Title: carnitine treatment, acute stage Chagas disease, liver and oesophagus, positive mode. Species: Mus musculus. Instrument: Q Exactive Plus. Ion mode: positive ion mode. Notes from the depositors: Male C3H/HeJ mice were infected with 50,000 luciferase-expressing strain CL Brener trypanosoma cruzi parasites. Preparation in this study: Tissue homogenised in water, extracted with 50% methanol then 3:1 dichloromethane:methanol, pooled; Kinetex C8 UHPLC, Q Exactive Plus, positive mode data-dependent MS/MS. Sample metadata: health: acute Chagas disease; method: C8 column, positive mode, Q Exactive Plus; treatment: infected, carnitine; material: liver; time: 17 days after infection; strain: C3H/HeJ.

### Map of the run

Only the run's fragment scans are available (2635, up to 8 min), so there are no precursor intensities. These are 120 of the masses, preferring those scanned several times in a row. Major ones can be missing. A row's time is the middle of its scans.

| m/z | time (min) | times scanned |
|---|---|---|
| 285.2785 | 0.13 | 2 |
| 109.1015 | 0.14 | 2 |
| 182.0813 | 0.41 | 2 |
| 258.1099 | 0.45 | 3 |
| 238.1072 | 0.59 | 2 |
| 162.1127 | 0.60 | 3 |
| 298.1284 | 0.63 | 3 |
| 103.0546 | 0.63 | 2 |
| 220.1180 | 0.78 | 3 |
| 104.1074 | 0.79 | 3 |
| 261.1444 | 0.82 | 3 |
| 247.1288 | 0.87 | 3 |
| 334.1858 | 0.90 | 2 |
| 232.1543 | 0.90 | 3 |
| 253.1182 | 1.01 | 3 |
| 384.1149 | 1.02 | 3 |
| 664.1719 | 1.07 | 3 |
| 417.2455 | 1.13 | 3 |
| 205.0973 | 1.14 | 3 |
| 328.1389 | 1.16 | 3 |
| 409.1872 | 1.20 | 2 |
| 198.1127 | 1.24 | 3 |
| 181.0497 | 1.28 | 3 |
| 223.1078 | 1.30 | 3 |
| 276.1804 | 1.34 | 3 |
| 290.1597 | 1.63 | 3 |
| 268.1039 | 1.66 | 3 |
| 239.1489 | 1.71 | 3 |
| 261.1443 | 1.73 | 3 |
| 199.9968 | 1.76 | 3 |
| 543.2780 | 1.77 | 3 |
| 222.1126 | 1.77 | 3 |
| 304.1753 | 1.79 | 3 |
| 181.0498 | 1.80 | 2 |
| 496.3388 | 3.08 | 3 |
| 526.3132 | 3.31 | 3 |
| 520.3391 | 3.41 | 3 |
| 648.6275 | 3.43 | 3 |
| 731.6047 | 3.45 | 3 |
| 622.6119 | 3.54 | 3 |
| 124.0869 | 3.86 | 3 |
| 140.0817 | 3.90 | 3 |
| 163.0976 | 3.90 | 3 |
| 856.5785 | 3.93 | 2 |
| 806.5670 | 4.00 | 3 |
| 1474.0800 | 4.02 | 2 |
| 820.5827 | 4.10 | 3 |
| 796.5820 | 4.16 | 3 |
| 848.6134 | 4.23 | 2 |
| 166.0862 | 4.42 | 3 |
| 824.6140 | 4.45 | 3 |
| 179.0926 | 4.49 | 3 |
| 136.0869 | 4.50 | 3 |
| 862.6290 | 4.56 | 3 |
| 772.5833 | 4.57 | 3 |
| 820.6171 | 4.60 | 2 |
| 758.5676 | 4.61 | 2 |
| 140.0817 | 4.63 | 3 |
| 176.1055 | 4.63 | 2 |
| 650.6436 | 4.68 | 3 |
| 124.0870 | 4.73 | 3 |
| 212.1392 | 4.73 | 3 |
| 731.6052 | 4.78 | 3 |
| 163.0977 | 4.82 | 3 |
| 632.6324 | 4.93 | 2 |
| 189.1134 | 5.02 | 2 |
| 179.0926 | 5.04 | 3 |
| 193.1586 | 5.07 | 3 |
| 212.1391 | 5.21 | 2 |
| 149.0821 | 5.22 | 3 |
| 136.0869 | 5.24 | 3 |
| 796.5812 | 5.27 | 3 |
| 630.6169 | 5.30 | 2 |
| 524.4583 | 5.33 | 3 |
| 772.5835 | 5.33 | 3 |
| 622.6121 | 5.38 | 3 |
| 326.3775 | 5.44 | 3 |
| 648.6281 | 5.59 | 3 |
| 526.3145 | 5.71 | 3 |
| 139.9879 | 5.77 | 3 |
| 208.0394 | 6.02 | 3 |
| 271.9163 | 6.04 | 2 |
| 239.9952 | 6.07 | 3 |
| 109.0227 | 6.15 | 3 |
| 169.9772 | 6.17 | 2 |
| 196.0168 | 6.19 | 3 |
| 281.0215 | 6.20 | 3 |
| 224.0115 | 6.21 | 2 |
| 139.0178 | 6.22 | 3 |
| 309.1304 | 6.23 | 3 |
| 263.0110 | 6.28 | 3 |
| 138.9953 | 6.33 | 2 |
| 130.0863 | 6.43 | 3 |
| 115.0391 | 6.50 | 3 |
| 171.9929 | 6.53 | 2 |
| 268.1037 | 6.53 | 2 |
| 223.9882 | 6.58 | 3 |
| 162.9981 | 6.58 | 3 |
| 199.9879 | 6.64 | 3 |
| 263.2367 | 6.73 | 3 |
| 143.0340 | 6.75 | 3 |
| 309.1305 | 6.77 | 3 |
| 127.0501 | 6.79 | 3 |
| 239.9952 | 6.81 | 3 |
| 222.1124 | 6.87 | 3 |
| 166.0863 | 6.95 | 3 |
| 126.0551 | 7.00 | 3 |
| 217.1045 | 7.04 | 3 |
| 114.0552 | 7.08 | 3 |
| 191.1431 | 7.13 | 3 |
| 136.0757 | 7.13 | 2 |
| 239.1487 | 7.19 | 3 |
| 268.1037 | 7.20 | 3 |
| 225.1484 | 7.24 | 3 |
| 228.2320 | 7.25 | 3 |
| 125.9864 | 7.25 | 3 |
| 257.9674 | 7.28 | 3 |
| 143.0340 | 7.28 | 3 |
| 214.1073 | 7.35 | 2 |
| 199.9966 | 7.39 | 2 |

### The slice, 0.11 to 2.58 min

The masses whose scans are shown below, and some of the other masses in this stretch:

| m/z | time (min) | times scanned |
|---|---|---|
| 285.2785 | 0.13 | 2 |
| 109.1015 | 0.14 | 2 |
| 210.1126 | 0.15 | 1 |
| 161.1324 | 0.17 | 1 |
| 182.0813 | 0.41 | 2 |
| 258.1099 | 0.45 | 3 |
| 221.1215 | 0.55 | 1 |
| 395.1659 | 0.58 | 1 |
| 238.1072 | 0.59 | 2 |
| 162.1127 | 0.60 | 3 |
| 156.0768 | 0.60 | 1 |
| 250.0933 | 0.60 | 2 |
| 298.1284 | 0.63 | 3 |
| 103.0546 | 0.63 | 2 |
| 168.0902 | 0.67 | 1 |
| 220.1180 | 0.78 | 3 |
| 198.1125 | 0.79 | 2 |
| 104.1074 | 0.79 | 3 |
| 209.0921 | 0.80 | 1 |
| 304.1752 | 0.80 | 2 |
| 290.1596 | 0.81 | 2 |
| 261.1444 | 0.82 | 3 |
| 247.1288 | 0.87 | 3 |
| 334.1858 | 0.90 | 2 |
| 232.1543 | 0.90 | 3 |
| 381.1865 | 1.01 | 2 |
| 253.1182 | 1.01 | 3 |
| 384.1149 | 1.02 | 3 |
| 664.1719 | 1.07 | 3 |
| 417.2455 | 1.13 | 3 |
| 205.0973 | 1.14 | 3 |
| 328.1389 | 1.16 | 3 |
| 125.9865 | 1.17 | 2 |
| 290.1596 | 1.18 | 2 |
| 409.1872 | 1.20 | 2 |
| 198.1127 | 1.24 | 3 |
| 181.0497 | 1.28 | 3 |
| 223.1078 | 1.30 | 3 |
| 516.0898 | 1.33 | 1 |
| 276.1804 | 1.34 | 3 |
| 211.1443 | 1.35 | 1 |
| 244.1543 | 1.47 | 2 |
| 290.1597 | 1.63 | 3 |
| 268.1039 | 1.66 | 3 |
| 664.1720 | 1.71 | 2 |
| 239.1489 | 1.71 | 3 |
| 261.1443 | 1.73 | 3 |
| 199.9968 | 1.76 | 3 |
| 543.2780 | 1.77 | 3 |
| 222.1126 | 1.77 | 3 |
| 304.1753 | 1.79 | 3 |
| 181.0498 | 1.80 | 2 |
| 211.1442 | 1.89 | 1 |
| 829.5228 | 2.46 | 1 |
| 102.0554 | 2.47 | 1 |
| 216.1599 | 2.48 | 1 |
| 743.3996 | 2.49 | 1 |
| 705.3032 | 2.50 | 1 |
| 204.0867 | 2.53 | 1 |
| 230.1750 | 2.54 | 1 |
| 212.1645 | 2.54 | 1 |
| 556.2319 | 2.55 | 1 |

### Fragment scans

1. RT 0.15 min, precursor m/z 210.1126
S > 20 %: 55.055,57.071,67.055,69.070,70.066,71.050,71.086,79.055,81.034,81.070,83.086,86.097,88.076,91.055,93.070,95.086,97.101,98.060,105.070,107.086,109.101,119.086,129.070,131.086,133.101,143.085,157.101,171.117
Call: Tentative composition C11H16NO3+. Estimated probability 0.69.
Peaks:
  55.055 = C4H7+ loss of C7H9NO3
  57.071 = C4H9+ loss of C7H7NO3
  67.055 = C5H7+ loss of C6H9NO3
  69.070 = C5H9+ loss of C6H7NO3
  71.050 = C4H7O+ loss of C7H9NO2
  71.086 = C5H11+ loss of C6H5NO3
  79.055 = C6H7+ loss of C5H9NO3
  81.034 = C5H5O+ loss of C6H11NO2
  81.070 = C6H9+ loss of C5H7NO3
  83.086 = C6H11+ loss of C5H5NO3
  91.055 = C7H7+ loss of C4H9NO3
  93.070 = C7H9+ loss of C4H7NO3
  95.086 = C7H11+ loss of C4H5NO3
  97.101 = C7H13+ loss of C4H3NO3
  105.070 = C8H9+ loss of C3H7NO3
  107.086 = C8H11+ loss of C3H5NO3
  109.101 = C8H13+ loss of C3H3NO3
  119.086 = C9H11+ loss of C2H5NO3
  129.070 = C10H9+
  131.086 = C10H11+ loss of CH5NO3
  133.101 = C10H13+ loss of CH3NO3

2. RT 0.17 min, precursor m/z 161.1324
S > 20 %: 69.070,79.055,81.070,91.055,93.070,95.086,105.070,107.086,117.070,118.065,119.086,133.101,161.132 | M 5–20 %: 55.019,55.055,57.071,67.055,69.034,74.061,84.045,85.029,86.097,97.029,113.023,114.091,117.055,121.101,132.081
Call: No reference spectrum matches. No confident formula. Precursor loses C2H4 to 133.101, C3H6 to 119.086, C4H8 to 105.070, C5H8 to 93.070. Small ions: 133.101 C10H13+, 121.101 C9H13+, 119.086 C9H11+, 117.070 C9H9+, 107.086 C8H11+, 105.070 C8H9+, 95.086 C7H11+, 93.070 C7H9+, 91.055 C7H7+, 81.070 C6H9+, 79.055 C6H7+, 69.070 C5H9+, 67.055 C5H7+, 57.071 C4H9+, 55.055 C4H7+. Often a marker: 91.055 (benzyl or tropylium); isomers are possible.

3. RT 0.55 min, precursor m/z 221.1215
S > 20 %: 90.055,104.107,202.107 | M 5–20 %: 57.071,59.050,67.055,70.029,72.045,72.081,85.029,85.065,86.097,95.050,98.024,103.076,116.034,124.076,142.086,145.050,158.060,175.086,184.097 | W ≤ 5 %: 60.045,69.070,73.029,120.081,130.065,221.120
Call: [M+H]+ of C9H17NO5; best candidate, uncertain: pantothenic acid, CC(C)(CO)C(O)C(=O)NCCC(=O)O. What was isolated is the M+1 isotope of that ion. Estimated probability 0.68.

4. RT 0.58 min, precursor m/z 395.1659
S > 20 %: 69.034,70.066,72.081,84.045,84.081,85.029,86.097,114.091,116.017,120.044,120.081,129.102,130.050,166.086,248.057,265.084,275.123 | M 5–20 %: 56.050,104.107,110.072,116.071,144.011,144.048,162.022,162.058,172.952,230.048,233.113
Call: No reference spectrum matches. Candidate ion formulas, none certain: C16H31N2O5S2+, score 0.18. Precursor loses C6H10O5 to 233.113. Small ions: 130.050 C5H8NO3+, 120.081 C8H10N+, 116.071 C5H10NO2+, 104.107 C5H14NO+, 86.097 C5H12N+, 85.029 C4H5O2+, 84.081 C5H10N+, 84.045 C4H6NO+, 72.081 C4H10N+, 70.066 C4H8N+, 69.034 C4H5O+, 56.050 C3H6N+. Often a marker: 120.081 (phenylalanine immonium), 86.097 (leucine or isoleucine immonium), 84.081 (lysine or pipecolate immonium); isomers are possible.

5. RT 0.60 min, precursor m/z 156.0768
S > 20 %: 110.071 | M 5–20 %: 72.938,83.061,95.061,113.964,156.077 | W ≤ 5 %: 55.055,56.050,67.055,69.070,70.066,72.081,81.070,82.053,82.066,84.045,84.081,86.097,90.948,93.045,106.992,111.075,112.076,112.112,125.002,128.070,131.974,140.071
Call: [M+H]+ of C6H9N3O2; best candidate, uncertain: histidine, NC(Cc1c[nH]cn1)C(=O)O. Estimated probability 0.65. Class: Carboxylic acids and derivatives.
Chance of each structure for C6H9N3O2 [M+H]+:
  histidine, NC(Cc1c[nH]cn1)C(=O)O: 0.65
  [2-amino-2-(1H-imidazol-5-yl)ethyl] formate, NC(COC=O)c1cnc[nH]1: 0.10
  none of these: 0.25
Peaks:
  83.061 = C4H7N2+ loss of C2H3NO2
  93.045 = C5H5N2+ loss of CH5NO2
  95.061 = C5H7N2+ loss of CH3NO2
  110.071 = C5H8N3+ loss of CH2O2
  156.077 = C6H10N3O2+ precursor

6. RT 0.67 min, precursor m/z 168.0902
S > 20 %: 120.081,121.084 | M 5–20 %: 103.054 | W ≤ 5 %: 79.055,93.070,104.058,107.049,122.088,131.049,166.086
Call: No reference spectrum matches. No confident formula. Small ions: 120.081 C8H10N+, 103.054 C8H7+. Often a marker: 120.081 (phenylalanine immonium); isomers are possible.

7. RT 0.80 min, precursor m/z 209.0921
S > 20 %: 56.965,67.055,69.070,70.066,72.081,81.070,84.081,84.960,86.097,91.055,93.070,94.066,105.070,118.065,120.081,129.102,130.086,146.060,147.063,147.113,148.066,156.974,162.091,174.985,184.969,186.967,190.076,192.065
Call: Tentative composition C10H13N2O3+.

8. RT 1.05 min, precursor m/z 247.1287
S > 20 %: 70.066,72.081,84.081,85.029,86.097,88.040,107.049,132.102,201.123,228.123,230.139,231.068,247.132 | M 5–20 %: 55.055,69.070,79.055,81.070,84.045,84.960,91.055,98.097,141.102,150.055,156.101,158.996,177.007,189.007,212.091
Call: Likely formula C10H18N2O5 ([M+H]+, ion C10H19N2O5+). Estimated probability 0.99. Class: Carboxylic acids and derivatives.
Chance of each structure for C10H18N2O5 [M+H]+:
  aspartylleucine, CC(C)CC(NC(=O)C(N)CC(=O)O)C(=O)O: 0.26
  Asp-Ile, CCC(C)C(NC(=O)C(N)CC(=O)O)C(=O)O: 0.18
  none of these: 0.56
Peaks:
  55.055 = C4H7+ loss of C6H12N2O5
  69.070 = C5H9+ loss of C5H10N2O5
  70.066 = C4H8N+ loss of C6H11NO5
  72.081 = C4H10N+ loss of C6H9NO5
  79.055 = C6H7+ loss of C4H12N2O5
  81.070 = C6H9+ loss of C4H10N2O5
  84.045 = C4H6NO+ loss of C6H13NO4
  84.081 = C5H10N+ loss of C5H9NO5
  85.029 = C4H5O2+ loss of C6H14N2O3
  86.097 = C5H12N+ loss of C5H7NO5
  88.040 = C3H6NO2+ loss of C7H13NO3
  91.055 = C7H7+
  98.097 = C6H12N+ loss of C4H7NO5
  107.049 = C7H7O+
  132.102 = C6H14NO2+ loss of C4H5NO3
  141.102 = C7H13N2O+ loss of C3H6O4
  150.055 = C8H8NO2+
  156.101 = C8H14NO2+ loss of C2H5NO3
  201.123 = C9H17N2O3+ loss of CH2O2

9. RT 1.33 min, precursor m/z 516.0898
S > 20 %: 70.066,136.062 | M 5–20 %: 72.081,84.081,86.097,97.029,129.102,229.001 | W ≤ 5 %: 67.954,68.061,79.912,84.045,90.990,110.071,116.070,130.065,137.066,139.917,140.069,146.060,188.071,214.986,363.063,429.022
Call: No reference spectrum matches. No confident formula. Small ions: 97.029 C5H5O2+, 86.097 C5H12N+, 84.081 C5H10N+, 72.081 C4H10N+, 70.066 C4H8N+. Often a marker: 70.066 (proline immonium); isomers are possible.

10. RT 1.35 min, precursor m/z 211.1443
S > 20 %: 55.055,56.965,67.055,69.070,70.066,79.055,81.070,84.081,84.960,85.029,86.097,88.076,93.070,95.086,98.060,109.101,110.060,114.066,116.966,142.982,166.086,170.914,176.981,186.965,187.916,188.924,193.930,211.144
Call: Likely formula C11H15NO2 ([M+NH4]+, ion C11H19N2O2+). Estimated probability 0.70.
Peaks:
  55.055 = C4H7+ loss of C7H12N2O2
  67.055 = C5H7+ loss of C6H12N2O2
  69.070 = C5H9+ loss of C6H10N2O2
  70.066 = C4H8N+ loss of C7H11NO2
  79.055 = C6H7+ loss of C5H12N2O2
  81.070 = C6H9+ loss of C5H10N2O2
  84.081 = C5H10N+ loss of C6H9NO2
  85.029 = C4H5O2+ loss of C7H14N2
  86.097 = C5H12N+ loss of C6H7NO2
  88.076 = C4H10NO+ loss of C7H9NO
  93.070 = C7H9+ loss of C4H10N2O2
  95.086 = C7H11+ loss of C4H8N2O2
  98.060 = C5H8NO+ loss of C6H11NO
  109.101 = C8H13+ loss of C3H6N2O2
  110.060 = C6H8NO+ loss of C5H11NO
  166.086 = C9H12NO2+ loss of C2H7N
  211.144 = C11H19N2O2+ precursor

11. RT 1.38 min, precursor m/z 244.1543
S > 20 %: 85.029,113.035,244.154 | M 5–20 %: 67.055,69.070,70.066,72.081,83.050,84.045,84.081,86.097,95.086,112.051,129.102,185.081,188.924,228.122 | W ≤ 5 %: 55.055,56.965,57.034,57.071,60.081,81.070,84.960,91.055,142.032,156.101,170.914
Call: Lipid: CAR 5:1 (C12H21NO4, [M+H]+). The chain is known only by its carbons and double bonds.
Peaks:
  55.055 = C4H7+ loss of C8H15NO4
  60.081 = C3H10N+ loss of C9H12O4
  67.055 = C5H7+ loss of C7H15NO4
  69.070 = C5H9+ loss of C7H13NO4
  70.066 = C4H8N+ loss of C8H14O4
  72.081 = C4H10N+ loss of C8H12O4
  81.070 = C6H9+ loss of C6H13NO4
  83.050 = C5H7O+ loss of C7H15NO3
  84.045 = C4H6NO+ loss of C8H16O3
  84.081 = C5H10N+ loss of C7H12O4
  85.029 = C4H5O2+ loss of C8H17NO2
  86.097 = C5H12N+ loss of C7H10O4
  91.055 = C7H7+
  95.086 = C7H11+ loss of C5H11NO4
  185.081 = C9H13O4+ loss of C3H9N
  244.154 = C12H22NO4+ precursor

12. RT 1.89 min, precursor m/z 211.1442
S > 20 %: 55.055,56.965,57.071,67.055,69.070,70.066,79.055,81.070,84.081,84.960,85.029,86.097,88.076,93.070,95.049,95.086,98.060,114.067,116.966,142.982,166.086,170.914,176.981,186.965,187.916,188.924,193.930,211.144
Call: Tentative composition C11H19N2O2+. Estimated probability 0.71.
Peaks:
  55.055 = C4H7+ loss of C7H12N2O2
  57.071 = C4H9+ loss of C7H10N2O2
  67.055 = C5H7+ loss of C6H12N2O2
  69.070 = C5H9+ loss of C6H10N2O2
  70.066 = C4H8N+ loss of C7H11NO2
  79.055 = C6H7+ loss of C5H12N2O2
  81.070 = C6H9+ loss of C5H10N2O2
  84.081 = C5H10N+ loss of C6H9NO2
  85.029 = C4H5O2+ loss of C7H14N2
  86.097 = C5H12N+ loss of C6H7NO2
  88.076 = C4H10NO+ loss of C7H9NO
  93.070 = C7H9+ loss of C4H10N2O2
  95.049 = C6H7O+ loss of C5H12N2O
  95.086 = C7H11+ loss of C4H8N2O2
  98.060 = C5H8NO+ loss of C6H11NO
  166.086 = C9H12NO2+ loss of C2H7N
  211.144 = C11H19N2O2+ precursor

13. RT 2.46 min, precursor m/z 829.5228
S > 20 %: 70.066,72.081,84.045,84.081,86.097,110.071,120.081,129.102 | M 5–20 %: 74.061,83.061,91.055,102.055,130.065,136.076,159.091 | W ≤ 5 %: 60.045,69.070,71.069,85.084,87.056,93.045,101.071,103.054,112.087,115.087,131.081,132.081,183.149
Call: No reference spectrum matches. No confident formula. Small ions: 159.091 C10H11N2+, 130.065 C9H8N+, 120.081 C8H10N+, 110.071 C5H8N3+, 102.055 C4H8NO2+, 91.055 C7H7+, 86.097 C5H12N+, 84.081 C5H10N+, 84.045 C4H6NO+, 83.061 C4H7N2+, 74.061 C3H8NO+, 72.081 C4H10N+, 70.066 C4H8N+. Often a marker: 120.081 (phenylalanine immonium), 110.071 (histidine immonium), 86.097 (leucine or isoleucine immonium); isomers are possible.

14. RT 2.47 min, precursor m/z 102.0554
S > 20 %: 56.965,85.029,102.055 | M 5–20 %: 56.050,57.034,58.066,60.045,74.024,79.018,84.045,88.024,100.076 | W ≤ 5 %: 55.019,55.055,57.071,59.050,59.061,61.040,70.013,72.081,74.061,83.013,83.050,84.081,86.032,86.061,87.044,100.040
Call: The ion is C4H8NO2+. May be an in-source fragment. Estimated probability 0.92.
Peaks:
  56.050 = C3H6N+ loss of CH2O2
  57.034 = C3H5O+ loss of CH3NO
  58.066 = C3H8N+ loss of CO2
  60.045 = C2H6NO+ loss of C2H2O
  74.024 = C2H4NO2+ loss of C2H4
  74.061 = C3H8NO+ loss of CO
  84.045 = C4H6NO+ loss of H2O
  85.029 = C4H5O2+ loss of NH3
  102.055 = C4H8NO2+ precursor

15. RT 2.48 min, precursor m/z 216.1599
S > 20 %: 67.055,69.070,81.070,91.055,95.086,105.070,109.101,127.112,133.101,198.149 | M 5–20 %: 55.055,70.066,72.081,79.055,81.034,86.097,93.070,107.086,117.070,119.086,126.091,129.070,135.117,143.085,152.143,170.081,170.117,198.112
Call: Tentative composition C11H22NO3+. Estimated probability 0.83.
Peaks:
  55.055 = C4H7+ loss of C7H15NO3
  67.055 = C5H7+ loss of C6H15NO3
  69.070 = C5H9+ loss of C6H13NO3
  70.066 = C4H8N+ loss of C7H14O3
  72.081 = C4H10N+ loss of C7H12O3
  79.055 = C6H7+
  81.034 = C5H5O+
  81.070 = C6H9+ loss of C5H13NO3
  86.097 = C5H12N+ loss of C6H10O3
  91.055 = C7H7+
  93.070 = C7H9+
  95.086 = C7H11+ loss of C4H11NO3
  105.070 = C8H9+
  107.086 = C8H11+
  109.101 = C8H13+ loss of C3H9NO3
  117.070 = C9H9+
  119.086 = C9H11+
  126.091 = C7H12NO+ loss of C4H10O2
  127.112 = C8H15O+ loss of C3H7NO2
  133.101 = C10H13+
  135.117 = C10H15+
  152.143 = C10H18N+ loss of CH2O2 + H2O
  170.117 = C9H16NO2+ loss of C2H6O
  198.149 = C11H20NO2+ loss of H2O

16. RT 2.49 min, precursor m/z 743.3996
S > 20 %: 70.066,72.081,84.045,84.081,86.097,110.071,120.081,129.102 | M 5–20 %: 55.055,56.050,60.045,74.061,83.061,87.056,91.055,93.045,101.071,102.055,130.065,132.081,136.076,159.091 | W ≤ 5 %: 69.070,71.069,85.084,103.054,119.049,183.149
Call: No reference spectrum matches. No confident formula. Small ions: 159.091 C10H11N2+, 132.081 C9H10N+, 130.065 C9H8N+, 120.081 C8H10N+, 110.071 C5H8N3+, 102.055 C4H8NO2+, 101.071 C4H9N2O+, 93.045 C5H5N2+, 91.055 C7H7+, 87.056 C3H7N2O+, 86.097 C5H12N+, 84.081 C5H10N+, 84.045 C4H6NO+, 83.061 C4H7N2+, 74.061 C3H8NO+, 72.081 C4H10N+, 70.066 C4H8N+, 60.045 C2H6NO+, 56.050 C3H6N+, 55.055 C4H7+. Often a marker: 120.081 (phenylalanine immonium), 110.071 (histidine immonium), 86.097 (leucine or isoleucine immonium); isomers are possible.

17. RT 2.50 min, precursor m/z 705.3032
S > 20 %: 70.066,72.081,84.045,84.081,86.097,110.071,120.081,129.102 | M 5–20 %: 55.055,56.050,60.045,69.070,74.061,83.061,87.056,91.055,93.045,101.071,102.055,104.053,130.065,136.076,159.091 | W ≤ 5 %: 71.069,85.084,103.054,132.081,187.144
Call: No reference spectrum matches. Candidate ion formulas, none certain: C26H49N4O18+, score 0.45. Small ions: 159.091 C10H11N2+, 130.065 C9H8N+, 120.081 C8H10N+, 110.071 C5H8N3+, 102.055 C4H8NO2+, 101.071 C4H9N2O+, 93.045 C5H5N2+, 91.055 C7H7+, 87.056 C3H7N2O+, 86.097 C5H12N+, 84.081 C5H10N+, 84.045 C4H6NO+, 83.061 C4H7N2+, 74.061 C3H8NO+, 72.081 C4H10N+, 70.066 C4H8N+, 69.070 C5H9+, 60.045 C2H6NO+, 56.050 C3H6N+, 55.055 C4H7+. Often a marker: 120.081 (phenylalanine immonium), 110.071 (histidine immonium), 86.097 (leucine or isoleucine immonium); isomers are possible.

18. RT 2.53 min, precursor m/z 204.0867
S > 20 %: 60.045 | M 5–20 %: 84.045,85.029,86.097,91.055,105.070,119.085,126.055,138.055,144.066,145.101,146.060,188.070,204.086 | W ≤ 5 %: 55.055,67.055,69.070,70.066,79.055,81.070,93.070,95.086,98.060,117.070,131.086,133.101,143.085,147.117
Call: The ion is C8H14NO5+. Estimated probability 0.99.
Chance of each structure for C8H15NO6 [M+H-H2O]+:
  N-Acetyl-glucopyranosylamine, CC(=O)NC1OC(CO)C(O)C(O)C1O: 0.07
  N-acetylglucosamine, CC(=O)NC1C(O)OC(CO)C(O)C1O: 0.03
  none of these: 0.90
Peaks:
  60.045 = C2H6NO+ loss of C6H8O4
  67.055 = C5H7+ loss of C3H7NO5
  84.045 = C4H6NO+ loss of C4H8O4
  85.029 = C4H5O2+ loss of C4H9NO3
  86.097 = C5H12N+ loss of C3H2O5
  91.055 = C7H7+
  126.055 = C6H8NO2+ loss of C2H6O3
  138.055 = C7H8NO2+
  144.066 = C6H10NO3+ loss of C2H4O2
  204.086 = C8H14NO5+ precursor

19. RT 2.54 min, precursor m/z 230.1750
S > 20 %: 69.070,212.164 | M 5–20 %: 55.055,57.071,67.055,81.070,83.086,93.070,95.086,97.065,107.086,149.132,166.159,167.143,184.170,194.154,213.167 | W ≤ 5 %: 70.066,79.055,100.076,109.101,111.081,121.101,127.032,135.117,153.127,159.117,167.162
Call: Likely formula C12H23NO3 ([M+H]+, ion C12H24NO3+). Estimated probability 0.94. Class: Fatty Acyls.
Chance of each structure for C12H23NO3 [M+H]+:
  12-amino-12-oxododecanoic acid, NC(=O)CCCCCCCCCCC(=O)O (in silico): 0.21
  none of these: 0.79
Peaks:
  55.055 = C4H7+ loss of C8H17NO3
  57.071 = C4H9+ loss of C8H15NO3
  67.055 = C5H7+ loss of C7H17NO3
  69.070 = C5H9+ loss of C7H15NO3
  79.055 = C6H7+
  81.070 = C6H9+ loss of C6H15NO3
  83.086 = C6H11+ loss of C6H13NO3
  93.070 = C7H9+
  95.086 = C7H11+ loss of C5H13NO3
  97.065 = C6H9O+ loss of C6H15NO2
  107.086 = C8H11+
  109.101 = C8H13+ loss of C4H11NO3
  111.081 = C7H11O+ loss of C5H13NO2
  121.101 = C9H13+
  135.117 = C10H15+
  149.132 = C11H17+
  166.159 = C11H20N+ loss of CH2O2 + H2O
  167.143 = C11H19O+ loss of CH5NO2
  184.170 = C11H22NO+ loss of CH2O2
  194.154 = C12H20NO+ loss of 2 H2O
  212.164 = C12H22NO2+ loss of H2O

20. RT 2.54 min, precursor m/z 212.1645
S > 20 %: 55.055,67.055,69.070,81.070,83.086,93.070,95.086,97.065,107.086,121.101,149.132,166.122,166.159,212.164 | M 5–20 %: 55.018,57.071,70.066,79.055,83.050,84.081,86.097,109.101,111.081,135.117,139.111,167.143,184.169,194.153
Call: Comes out with scan 19, and together they fit one molecule, C12H23NO3, as [M+H]+ there and [M+H-H2O]+ here. So this ion is probably C12H22NO2+.
Peaks:
  55.055 = C4H7+ loss of C8H15NO2
  57.071 = C4H9+ loss of C8H13NO2
  67.055 = C5H7+ loss of C7H15NO2
  69.070 = C5H9+ loss of C7H13NO2
  70.066 = C4H8N+ loss of C8H14O2
  79.055 = C6H7+ loss of C6H15NO2
  81.070 = C6H9+ loss of C6H13NO2
  83.050 = C5H7O+ loss of C7H15NO
  83.086 = C6H11+ loss of C6H11NO2
  84.081 = C5H10N+ loss of C7H12O2
  93.070 = C7H9+ loss of C5H13NO2
  95.086 = C7H11+ loss of C5H11NO2
  97.065 = C6H9O+ loss of C6H13NO
  107.086 = C8H11+ loss of C4H11NO2
  109.101 = C8H13+ loss of C4H9NO2
  111.081 = C7H11O+ loss of C5H11NO
  121.101 = C9H13+ loss of C3H9NO2
  135.117 = C10H15+ loss of C2H7NO2
  149.132 = C11H17+ loss of CH5NO2
  166.159 = C11H20N+ loss of CH2O2
  167.143 = C11H19O+ loss of CH3NO
  212.164 = C12H22NO2+ precursor

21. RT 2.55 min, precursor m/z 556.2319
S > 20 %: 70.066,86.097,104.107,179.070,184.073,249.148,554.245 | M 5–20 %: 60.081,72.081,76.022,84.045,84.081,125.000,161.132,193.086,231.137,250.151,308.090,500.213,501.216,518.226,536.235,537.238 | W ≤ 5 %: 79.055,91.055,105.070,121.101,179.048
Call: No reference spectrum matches. No confident formula. Small ions: 161.132 C12H17+, 104.107 C5H14NO+, 86.097 C5H12N+, 84.081 C5H10N+, 84.045 C4H6NO+, 72.081 C4H10N+, 70.066 C4H8N+, 60.081 C3H10N+. Often a marker: 104.107 (choline), 70.066 (proline immonium); isomers are possible.

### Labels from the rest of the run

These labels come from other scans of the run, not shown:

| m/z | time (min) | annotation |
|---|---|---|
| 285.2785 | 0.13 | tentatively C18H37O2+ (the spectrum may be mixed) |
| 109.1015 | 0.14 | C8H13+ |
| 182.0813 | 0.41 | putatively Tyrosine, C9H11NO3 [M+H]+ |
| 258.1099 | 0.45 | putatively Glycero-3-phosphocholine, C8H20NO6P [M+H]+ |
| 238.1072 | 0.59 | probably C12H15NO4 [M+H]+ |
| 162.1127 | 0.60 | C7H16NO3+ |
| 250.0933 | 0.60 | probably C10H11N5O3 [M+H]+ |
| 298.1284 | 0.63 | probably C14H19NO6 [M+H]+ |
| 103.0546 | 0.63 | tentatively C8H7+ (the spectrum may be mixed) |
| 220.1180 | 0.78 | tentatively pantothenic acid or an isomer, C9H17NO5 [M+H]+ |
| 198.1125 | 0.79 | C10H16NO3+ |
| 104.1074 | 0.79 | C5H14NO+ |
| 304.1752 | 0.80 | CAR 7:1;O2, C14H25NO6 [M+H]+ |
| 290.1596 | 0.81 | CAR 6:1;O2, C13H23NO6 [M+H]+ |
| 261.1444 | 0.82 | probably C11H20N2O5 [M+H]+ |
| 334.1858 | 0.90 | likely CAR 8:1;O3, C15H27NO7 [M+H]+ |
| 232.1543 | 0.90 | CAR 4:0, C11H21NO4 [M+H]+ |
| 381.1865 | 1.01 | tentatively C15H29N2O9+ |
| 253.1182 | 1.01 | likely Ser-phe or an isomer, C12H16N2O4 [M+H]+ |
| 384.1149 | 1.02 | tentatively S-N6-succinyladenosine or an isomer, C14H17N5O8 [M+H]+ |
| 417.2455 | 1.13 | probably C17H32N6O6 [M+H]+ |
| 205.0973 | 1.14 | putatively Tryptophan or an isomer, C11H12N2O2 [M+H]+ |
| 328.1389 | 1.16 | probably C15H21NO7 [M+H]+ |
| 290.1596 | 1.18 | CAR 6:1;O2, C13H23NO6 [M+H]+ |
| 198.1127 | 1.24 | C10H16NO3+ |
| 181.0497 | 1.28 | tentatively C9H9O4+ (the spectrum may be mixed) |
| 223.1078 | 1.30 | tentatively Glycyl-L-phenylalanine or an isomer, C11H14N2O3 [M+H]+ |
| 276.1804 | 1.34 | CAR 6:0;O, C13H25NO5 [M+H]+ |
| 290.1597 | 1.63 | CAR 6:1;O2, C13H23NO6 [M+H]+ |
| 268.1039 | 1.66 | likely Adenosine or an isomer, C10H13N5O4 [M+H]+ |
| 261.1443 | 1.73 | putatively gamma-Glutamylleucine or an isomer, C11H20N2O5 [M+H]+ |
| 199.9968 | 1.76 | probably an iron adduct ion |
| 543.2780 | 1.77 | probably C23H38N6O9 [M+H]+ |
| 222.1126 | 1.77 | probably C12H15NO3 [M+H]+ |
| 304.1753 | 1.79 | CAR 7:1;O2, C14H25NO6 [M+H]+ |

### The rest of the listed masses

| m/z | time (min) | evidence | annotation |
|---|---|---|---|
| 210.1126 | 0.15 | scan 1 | tentatively C11H16NO3+ |
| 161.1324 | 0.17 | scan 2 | unlabelled |
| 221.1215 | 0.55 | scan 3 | perhaps an isotope peak of C9H18NO5+ |
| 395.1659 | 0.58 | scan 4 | unlabelled |
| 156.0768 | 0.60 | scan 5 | tentatively histidine, C6H9N3O2 [M+H]+ |
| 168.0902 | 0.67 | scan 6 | unlabelled |
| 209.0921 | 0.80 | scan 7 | tentatively C10H13N2O3+ |
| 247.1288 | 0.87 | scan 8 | probably C10H18N2O5 [M+H]+ |
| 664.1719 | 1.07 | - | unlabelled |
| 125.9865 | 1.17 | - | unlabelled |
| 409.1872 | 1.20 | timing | probably [2M+H]+ of the molecule that gives 205.0973 (putatively Tryptophan or an isomer) |
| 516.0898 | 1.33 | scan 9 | unlabelled |
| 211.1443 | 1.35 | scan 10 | probably C11H15NO2 [M+NH4]+ |
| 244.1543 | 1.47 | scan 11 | CAR 5:1, C12H21NO4 [M+H]+ |
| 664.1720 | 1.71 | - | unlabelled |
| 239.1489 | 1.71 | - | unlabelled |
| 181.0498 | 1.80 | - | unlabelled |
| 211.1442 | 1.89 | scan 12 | tentatively C11H19N2O2+ |
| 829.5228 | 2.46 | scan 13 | unlabelled |
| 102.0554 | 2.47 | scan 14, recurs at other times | C4H8NO2+ (perhaps background, or a peak's tail) |
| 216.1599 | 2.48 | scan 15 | tentatively C11H22NO3+ |
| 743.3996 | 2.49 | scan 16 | unlabelled |
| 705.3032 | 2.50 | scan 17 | unlabelled |
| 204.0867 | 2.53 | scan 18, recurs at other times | C8H14NO5+ (perhaps background, or a peak's tail) |
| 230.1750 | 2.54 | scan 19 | probably C12H23NO3 [M+H]+ |
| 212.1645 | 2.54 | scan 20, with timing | probably [M+H-H2O]+ of the molecule that gives 230.1750 (C12H23NO3) |
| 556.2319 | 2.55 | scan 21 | unlabelled |

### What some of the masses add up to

- At 1.14 min, 2 masses probably come from one molecule, putatively Tryptophan or an isomer (C11H12N2O2): 205.0973 [M+H]+ and 409.1872 [2M+H]+.
- At 2.54 min, 2 masses probably come from one molecule, C12H23NO3: 230.1750 [M+H]+ and 212.1645 [M+H-H2O]+.